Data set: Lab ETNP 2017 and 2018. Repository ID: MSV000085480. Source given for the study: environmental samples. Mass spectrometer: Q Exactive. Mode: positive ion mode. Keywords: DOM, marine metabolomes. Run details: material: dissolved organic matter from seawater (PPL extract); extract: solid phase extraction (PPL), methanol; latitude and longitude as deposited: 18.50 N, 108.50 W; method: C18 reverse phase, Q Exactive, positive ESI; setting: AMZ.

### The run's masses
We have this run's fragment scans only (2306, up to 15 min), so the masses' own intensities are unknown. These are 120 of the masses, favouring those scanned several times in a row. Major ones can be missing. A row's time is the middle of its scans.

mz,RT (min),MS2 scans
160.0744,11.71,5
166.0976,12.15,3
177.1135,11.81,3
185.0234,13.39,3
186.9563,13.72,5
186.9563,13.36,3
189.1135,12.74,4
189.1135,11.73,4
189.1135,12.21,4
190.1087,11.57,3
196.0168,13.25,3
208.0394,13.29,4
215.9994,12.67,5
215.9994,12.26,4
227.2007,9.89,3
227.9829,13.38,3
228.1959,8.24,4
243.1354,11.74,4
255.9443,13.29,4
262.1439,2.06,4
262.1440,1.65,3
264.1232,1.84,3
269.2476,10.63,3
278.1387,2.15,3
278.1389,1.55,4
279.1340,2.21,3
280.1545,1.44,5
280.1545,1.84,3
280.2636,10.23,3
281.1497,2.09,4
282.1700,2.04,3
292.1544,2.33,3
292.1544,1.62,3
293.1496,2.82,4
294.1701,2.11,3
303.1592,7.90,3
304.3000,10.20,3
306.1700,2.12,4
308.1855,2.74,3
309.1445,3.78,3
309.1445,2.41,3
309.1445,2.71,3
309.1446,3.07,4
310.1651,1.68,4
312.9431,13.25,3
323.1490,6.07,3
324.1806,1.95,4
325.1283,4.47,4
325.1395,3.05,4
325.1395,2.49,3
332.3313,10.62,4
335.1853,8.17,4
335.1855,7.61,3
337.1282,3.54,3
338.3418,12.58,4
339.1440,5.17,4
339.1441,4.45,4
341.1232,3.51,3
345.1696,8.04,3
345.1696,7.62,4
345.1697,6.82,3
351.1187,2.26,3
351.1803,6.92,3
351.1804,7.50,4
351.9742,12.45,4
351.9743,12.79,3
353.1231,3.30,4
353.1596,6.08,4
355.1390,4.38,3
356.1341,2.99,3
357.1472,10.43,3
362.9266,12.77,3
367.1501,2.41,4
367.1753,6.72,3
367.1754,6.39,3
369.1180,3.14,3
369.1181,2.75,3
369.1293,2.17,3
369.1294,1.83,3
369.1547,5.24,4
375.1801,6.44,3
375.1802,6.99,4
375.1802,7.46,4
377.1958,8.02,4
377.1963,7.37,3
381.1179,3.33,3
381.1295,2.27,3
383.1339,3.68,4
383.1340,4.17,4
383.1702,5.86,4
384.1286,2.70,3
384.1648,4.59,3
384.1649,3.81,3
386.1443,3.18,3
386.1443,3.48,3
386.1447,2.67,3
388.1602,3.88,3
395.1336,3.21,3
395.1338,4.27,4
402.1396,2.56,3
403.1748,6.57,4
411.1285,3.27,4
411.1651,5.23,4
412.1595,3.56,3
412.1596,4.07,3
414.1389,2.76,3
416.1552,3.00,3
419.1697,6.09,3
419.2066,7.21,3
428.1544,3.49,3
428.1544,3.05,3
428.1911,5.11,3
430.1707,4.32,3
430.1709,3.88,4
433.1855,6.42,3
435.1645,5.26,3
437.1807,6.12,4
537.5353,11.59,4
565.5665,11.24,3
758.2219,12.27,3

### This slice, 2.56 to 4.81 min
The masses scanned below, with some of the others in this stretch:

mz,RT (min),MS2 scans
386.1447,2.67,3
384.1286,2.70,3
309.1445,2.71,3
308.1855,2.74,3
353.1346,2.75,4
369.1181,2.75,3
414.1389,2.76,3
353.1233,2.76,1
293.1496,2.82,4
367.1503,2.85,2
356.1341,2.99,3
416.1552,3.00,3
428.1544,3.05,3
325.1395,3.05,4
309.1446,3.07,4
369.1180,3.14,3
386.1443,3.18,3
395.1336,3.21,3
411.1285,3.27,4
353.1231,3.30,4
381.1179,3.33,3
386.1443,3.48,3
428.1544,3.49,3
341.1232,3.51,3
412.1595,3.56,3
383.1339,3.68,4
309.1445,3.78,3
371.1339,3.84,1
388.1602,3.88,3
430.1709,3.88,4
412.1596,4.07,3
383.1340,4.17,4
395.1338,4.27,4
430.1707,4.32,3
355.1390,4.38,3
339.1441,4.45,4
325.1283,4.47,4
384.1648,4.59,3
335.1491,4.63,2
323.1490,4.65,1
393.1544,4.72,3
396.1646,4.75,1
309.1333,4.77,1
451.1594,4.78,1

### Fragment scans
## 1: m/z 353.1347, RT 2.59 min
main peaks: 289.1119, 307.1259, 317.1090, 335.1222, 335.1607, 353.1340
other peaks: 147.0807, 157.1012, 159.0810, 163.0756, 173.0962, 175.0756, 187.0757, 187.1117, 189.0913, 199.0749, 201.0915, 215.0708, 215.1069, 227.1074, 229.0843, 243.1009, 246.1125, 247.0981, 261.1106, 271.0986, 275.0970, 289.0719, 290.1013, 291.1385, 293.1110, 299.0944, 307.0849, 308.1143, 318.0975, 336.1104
Best ion formula, uncertain: C16H21N2O7+. This scan alone may not settle the call.

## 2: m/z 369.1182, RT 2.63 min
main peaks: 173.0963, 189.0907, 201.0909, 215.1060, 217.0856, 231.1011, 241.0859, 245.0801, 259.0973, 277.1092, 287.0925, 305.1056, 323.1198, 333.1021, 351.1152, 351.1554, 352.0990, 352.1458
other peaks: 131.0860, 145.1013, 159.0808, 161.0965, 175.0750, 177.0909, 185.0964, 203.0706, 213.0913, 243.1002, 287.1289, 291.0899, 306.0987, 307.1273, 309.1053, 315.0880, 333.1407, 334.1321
Best ion formula, uncertain: C17H21O9+.

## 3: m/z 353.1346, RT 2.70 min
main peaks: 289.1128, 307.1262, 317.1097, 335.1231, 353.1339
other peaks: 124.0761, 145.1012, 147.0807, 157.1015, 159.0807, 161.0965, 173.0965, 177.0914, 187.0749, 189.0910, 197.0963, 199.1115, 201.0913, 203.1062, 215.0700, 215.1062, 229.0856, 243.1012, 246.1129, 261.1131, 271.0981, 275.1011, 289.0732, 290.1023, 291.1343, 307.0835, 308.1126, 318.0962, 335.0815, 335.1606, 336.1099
Best ion formula, uncertain: C16H21N2O7+.
Assigned peaks: 353.1339 C16H21N2O7+ precursor | 335.1231 C16H19N2O6+ (loss of H2O) | 308.1126 C15H18NO6+ (loss of CH3NO) | 291.1343 C15H19N2O4+ (loss of CH2O3) | 290.1023 C15H16NO5+ (loss of CH5NO2) | 261.1131 C15H17O4+ (loss of CH4N2O3) | 246.1129 C14H16NO3+ | 243.1012 C15H15O3+ | 229.0856 C14H13O3+ | 215.1062 C14H15O2+ | 215.0700 C13H11O3+ | 203.1062 C13H15O2+ | 201.0913 C13H13O2+ | 199.1115 C14H15O+ | 197.0963 C14H13O+ | 189.0910 C12H13O2+ | 187.0749 C12H11O2+ | 177.0914 C11H13O2+ | 173.0965 C12H13O+ | 161.0965 C11H13O+ | 159.0807 C11H11O+ | 157.1015 C12H13+ | 147.0807 C10H11O+ | 145.1012 C11H13+ | 124.0761 C7H10NO+

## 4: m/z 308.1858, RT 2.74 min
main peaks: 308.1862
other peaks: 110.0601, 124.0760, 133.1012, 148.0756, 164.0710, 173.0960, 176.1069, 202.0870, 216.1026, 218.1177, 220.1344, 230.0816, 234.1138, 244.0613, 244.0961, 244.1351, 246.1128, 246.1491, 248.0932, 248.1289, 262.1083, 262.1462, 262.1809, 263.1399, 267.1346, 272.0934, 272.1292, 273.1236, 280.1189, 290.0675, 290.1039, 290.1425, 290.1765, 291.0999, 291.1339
Best ion formula, uncertain: C17H26NO4+. This scan alone may not settle the call.

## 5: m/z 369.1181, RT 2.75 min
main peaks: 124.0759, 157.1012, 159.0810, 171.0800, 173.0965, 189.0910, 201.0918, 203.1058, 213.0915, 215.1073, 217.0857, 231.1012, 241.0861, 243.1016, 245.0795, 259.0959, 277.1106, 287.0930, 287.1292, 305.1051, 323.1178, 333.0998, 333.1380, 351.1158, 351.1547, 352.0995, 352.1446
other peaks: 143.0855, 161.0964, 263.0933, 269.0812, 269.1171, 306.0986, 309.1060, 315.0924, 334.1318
By mass alone: 157.1012 C12H13+, 143.0855 C11H11+, 124.0759 C7H10NO+.

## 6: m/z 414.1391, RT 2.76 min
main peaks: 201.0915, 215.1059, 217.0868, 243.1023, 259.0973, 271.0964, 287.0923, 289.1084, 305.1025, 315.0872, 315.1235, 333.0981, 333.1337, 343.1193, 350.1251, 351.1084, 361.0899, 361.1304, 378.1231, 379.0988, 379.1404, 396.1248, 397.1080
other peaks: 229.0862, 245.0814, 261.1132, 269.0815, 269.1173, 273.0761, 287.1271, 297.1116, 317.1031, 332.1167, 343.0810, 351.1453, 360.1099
Ion C18H24NO10+, likely [M+NH4]+ of C18H20O10; structure open.
Assigned peaks: 351.1084 C17H19O8+ (loss of CH5NO2) | 343.0810 C18H15O7+ | 333.0981 C17H17O7+ | 317.1031 C17H17O6+ | 315.0872 C17H15O6+ | 305.1025 C16H17O6+ | 287.1271 C17H19O4+ | 287.0923 C16H15O5+ | 273.0761 C15H13O5+ | 271.0964 C16H15O4+ | 269.1173 C17H17O3+ | 269.0815 C16H13O4+ | 261.1132 C15H17O4+ | 259.0973 C15H15O4+ | 245.0814 C14H13O4+ | 243.1023 C15H15O3+ | 229.0862 C14H13O3+ | 217.0868 C13H13O3+ | 215.1059 C14H15O2+ | 201.0915 C13H13O2+

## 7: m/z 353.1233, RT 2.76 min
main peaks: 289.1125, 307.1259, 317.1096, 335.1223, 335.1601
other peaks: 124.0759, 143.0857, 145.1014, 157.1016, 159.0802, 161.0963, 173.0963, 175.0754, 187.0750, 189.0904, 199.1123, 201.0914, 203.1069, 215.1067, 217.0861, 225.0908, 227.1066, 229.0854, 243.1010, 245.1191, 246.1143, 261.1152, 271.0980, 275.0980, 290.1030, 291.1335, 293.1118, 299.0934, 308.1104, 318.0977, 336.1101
Best ion formula, uncertain: C17H21O8+.

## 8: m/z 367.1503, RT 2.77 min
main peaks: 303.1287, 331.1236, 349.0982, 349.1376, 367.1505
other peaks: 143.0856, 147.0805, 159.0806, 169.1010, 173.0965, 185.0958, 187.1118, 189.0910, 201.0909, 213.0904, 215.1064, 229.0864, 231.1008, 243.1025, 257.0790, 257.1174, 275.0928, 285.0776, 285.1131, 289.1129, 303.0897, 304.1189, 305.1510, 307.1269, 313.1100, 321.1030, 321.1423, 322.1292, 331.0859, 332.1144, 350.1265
Best ion formula, uncertain: C17H23N2O7+. This scan alone may not settle the call.

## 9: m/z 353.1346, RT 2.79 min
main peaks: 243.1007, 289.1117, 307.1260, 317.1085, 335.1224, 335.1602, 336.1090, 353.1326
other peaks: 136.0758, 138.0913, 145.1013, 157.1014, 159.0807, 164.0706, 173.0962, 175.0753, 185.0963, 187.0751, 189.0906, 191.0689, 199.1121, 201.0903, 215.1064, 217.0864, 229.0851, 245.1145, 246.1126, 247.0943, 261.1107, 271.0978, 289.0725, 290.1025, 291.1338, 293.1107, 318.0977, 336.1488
Best ion formula, uncertain: C16H21N2O7+.

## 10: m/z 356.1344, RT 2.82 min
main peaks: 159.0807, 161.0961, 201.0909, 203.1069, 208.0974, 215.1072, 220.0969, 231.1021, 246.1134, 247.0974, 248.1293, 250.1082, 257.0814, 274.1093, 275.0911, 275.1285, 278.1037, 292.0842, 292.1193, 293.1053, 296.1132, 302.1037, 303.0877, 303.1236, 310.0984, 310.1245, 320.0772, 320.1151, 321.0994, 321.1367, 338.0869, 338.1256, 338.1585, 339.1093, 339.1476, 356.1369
The ion is C16H22NO8+. This scan alone may not settle the call.

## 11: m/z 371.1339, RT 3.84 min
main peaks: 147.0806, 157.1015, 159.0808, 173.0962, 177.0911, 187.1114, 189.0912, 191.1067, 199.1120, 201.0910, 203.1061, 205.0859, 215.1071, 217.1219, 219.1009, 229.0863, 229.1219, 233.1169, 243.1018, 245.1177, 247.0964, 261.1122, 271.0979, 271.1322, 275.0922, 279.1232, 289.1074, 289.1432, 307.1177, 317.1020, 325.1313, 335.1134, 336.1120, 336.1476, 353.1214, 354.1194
The ion is C17H23O9+.
Assigned peaks: 335.1134 C17H19O7+ (loss of 2 H2O) | 317.1020 C17H17O6+ (loss of 3 H2O) | 307.1177 C16H19O6+ (loss of CH2O2 + H2O) | 289.1074 C16H17O5+ | 279.1232 C15H19O5+ (loss of C2H4O4) | 275.0922 C15H15O5+ | 261.1122 C15H17O4+ | 247.0964 C14H15O4+ | 245.1177 C15H17O3+ | 243.1018 C15H15O3+ | 233.1169 C14H17O3+ | 229.1219 C15H17O2+ | 229.0863 C14H13O3+ | 219.1009 C13H15O3+ | 217.1219 C14H17O2+ | 215.1071 C14H15O2+ | 205.0859 C12H13O3+ | 203.1061 C13H15O2+ | 201.0910 C13H13O2+ | 199.1120 C14H15O+ | 191.1067 C12H15O2+ | 189.0912 C12H13O2+ | 187.1114 C13H15O+ | 177.0911 C11H13O2+ | 173.0962 C12H13O+ | 159.0808 C11H11O+ | 157.1015 C12H13+ | 147.0806 C10H11O+

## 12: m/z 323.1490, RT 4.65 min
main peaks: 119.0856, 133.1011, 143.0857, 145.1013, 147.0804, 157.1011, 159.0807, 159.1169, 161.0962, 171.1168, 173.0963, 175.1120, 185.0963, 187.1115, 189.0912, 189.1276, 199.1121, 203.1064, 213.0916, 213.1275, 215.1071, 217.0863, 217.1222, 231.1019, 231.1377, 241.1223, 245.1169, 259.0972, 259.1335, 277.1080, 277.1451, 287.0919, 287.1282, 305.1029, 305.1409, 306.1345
Neutral losses: 2 H2O to 287.1282, C2H6O to 277.1080, CH2O2 + H2O to 259.1335, C6H10O5 to 161.0962. By mass alone: 171.1168 C13H15+, 159.1169 C12H15+, 157.1011 C12H13+, 145.1013 C11H13+, 143.0857 C11H11+, 133.1011 C10H13+, 119.0856 C9H11+.

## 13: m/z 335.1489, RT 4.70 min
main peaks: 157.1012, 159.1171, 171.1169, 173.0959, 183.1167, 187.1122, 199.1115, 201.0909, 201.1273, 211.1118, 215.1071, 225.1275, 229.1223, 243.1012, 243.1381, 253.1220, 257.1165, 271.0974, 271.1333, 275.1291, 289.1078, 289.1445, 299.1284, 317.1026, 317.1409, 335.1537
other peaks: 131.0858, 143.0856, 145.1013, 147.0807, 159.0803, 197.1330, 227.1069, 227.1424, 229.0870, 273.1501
Neutral losses: 2 H2O to 299.1284, CH2O2 to 289.1445, C2H6O to 289.1078, CH2O2 + H2O to 271.1333. By mass alone: 173.0959 C12H13O+, 171.1169 C13H15+, 159.1171 C12H15+, 159.0803 C11H11O+, 157.1012 C12H13+, 145.1013 C11H13+, 143.0856 C11H11+, 131.0858 C10H11+.

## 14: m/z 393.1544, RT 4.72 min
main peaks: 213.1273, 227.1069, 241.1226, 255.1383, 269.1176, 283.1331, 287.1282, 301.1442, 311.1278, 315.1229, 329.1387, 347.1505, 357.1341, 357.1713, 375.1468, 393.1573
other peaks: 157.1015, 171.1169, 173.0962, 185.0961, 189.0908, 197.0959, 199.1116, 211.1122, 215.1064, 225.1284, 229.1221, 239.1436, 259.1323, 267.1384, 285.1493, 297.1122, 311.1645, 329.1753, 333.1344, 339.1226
Neutral losses: 2 H2O to 357.1341, 3 H2O to 339.1226, C2H4O2 to 333.1344, CH2O2 + H2O to 329.1387. By mass alone: 171.1169 C13H15+, 157.1015 C12H13+.

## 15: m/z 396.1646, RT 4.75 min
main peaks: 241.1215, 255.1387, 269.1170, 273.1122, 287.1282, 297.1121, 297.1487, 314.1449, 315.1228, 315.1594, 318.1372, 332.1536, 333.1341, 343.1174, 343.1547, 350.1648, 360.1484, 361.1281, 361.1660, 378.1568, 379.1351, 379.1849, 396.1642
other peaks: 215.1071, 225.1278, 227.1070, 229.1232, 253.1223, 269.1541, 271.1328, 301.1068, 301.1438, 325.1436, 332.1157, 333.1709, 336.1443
Ion C19H26NO8+, likely [M+NH4]+ of C19H22O8; structure open.
Assigned peaks: 396.1642 C19H26NO8+ precursor | 361.1281 C19H21O7+ (loss of H2O + NH3) | 343.1174 C19H19O6+ (loss of 2 H2O + NH3) | 336.1443 C17H22NO6+ (loss of C2H4O2) | 333.1341 C18H21O6+ (loss of CH5NO2) | 315.1228 C18H19O5+ | 301.1438 C18H21O4+ (loss of CH5NO4) | 301.1068 C17H17O5+ | 297.1121 C18H17O4+ | 287.1282 C17H19O4+ | 273.1122 C16H17O4+ | 271.1328 C17H19O3+ | 269.1541 C18H21O2+ | 269.1170 C17H17O3+ | 255.1387 C17H19O2+ | 253.1223 C17H17O2+ | 241.1215 C16H17O2+ | 229.1232 C15H17O2+ | 227.1070 C15H15O2+ | 225.1278 C16H17O+ | 215.1071 C14H15O2+

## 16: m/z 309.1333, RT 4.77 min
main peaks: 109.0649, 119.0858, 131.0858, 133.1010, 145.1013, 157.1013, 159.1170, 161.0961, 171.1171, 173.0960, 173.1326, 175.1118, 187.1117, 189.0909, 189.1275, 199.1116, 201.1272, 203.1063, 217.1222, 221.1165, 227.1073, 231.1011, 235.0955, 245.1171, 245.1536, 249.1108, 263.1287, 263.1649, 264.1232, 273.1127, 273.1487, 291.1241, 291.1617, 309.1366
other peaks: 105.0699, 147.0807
Neutral losses: H2O to 291.1241, 2 H2O to 273.1127, CH2O2 to 263.1287, CH2O2 + H2O to 245.1171. By mass alone: 173.1326 C13H17+, 171.1171 C13H15+, 159.1170 C12H15+, 157.1013 C12H13+, 145.1013 C11H13+, 133.1010 C10H13+, 131.0858 C10H11+, 119.0858 C9H11+, 109.0649 C7H9O+, 105.0699 C8H9+.

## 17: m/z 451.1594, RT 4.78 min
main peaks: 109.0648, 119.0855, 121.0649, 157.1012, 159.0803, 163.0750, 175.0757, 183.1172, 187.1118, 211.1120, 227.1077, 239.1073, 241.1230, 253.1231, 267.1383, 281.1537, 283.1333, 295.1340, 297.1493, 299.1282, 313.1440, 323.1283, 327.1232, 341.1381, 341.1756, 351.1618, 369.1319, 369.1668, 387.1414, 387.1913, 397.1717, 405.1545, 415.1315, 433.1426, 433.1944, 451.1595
Ion C22H27O10+, likely [M+H]+ of C22H26O10; structure open. This scan alone may not settle the call.
Assigned peaks: 451.1595 C22H27O10+ precursor | 405.1545 C21H25O8+ (loss of CH2O2) | 341.1381 C20H21O5+ | 327.1232 C19H19O5+ | 323.1283 C20H19O4+ | 313.1440 C19H21O4+ | 299.1282 C18H19O4+ | 297.1493 C19H21O3+ | 295.1340 C19H19O3+ | 283.1333 C18H19O3+ | 281.1537 C19H21O2+ | 267.1383 C18H19O2+ | 253.1231 C17H17O2+ | 241.1230 C16H17O2+ | 239.1073 C16H15O2+ | 227.1077 C15H15O2+ | 211.1120 C15H15O+ | 187.1118 C13H15O+ | 183.1172 C14H15+ | 175.0757 C11H11O2+ | 163.0750 C10H11O2+ | 159.0803 C11H11O+ | 157.1012 C12H13+ | 121.0649 C8H9O+ | 119.0855 C9H11+ | 109.0648 C7H9O+

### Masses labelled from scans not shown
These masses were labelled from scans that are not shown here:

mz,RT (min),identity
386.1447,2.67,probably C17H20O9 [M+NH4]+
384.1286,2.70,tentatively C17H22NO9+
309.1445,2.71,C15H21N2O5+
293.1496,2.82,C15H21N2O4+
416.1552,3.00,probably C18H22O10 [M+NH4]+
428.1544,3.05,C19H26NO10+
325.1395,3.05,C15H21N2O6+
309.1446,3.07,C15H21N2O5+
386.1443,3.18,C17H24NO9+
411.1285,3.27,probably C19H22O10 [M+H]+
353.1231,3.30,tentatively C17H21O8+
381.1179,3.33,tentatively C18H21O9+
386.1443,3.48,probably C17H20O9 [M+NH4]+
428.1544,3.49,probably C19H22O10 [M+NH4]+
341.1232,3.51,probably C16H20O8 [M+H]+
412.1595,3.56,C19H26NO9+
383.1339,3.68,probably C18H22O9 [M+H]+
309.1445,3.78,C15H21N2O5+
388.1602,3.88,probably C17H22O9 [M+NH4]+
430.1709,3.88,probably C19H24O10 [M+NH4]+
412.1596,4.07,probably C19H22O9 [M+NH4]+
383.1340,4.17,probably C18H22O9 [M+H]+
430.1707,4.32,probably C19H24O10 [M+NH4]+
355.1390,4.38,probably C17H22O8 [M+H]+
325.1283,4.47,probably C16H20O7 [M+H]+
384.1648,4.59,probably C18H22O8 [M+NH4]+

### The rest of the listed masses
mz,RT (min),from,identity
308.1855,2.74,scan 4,tentatively C17H26NO4+
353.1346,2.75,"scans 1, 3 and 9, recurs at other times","tentatively C16H21N2O7+ (perhaps background, or a peak's tail)"
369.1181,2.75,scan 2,tentatively C17H21O9+
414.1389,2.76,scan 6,probably C18H20O10 [M+NH4]+
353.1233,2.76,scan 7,tentatively C17H21O8+
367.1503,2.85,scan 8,tentatively C17H23N2O7+
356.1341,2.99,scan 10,probably C16H22NO8+
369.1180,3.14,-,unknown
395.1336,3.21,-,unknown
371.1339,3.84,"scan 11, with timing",probably [M+H]+ of the molecule that gives 388.1602 (C17H22O9)
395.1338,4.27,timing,probably [M+H-H2O]+ of the molecule that gives 430.1707 (C19H24O10)
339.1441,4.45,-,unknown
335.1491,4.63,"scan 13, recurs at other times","unknown (perhaps background, or a peak's tail)"
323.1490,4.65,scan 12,unknown
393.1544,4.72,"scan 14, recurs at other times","unknown (perhaps background, or a peak's tail)"
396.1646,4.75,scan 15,probably C19H22O8 [M+NH4]+
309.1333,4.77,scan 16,unknown
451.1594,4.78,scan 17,probably C22H26O10 [M+H]+

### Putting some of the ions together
- At 3.88 min, 2 masses probably come from one molecule, C17H22O9: 388.1602 [M+NH4]+ and 371.1339 [M+H]+.
- At 4.32 min, 2 masses probably come from one molecule, C19H24O10: 430.1707 [M+NH4]+ and 395.1338 [M+H-H2O]+.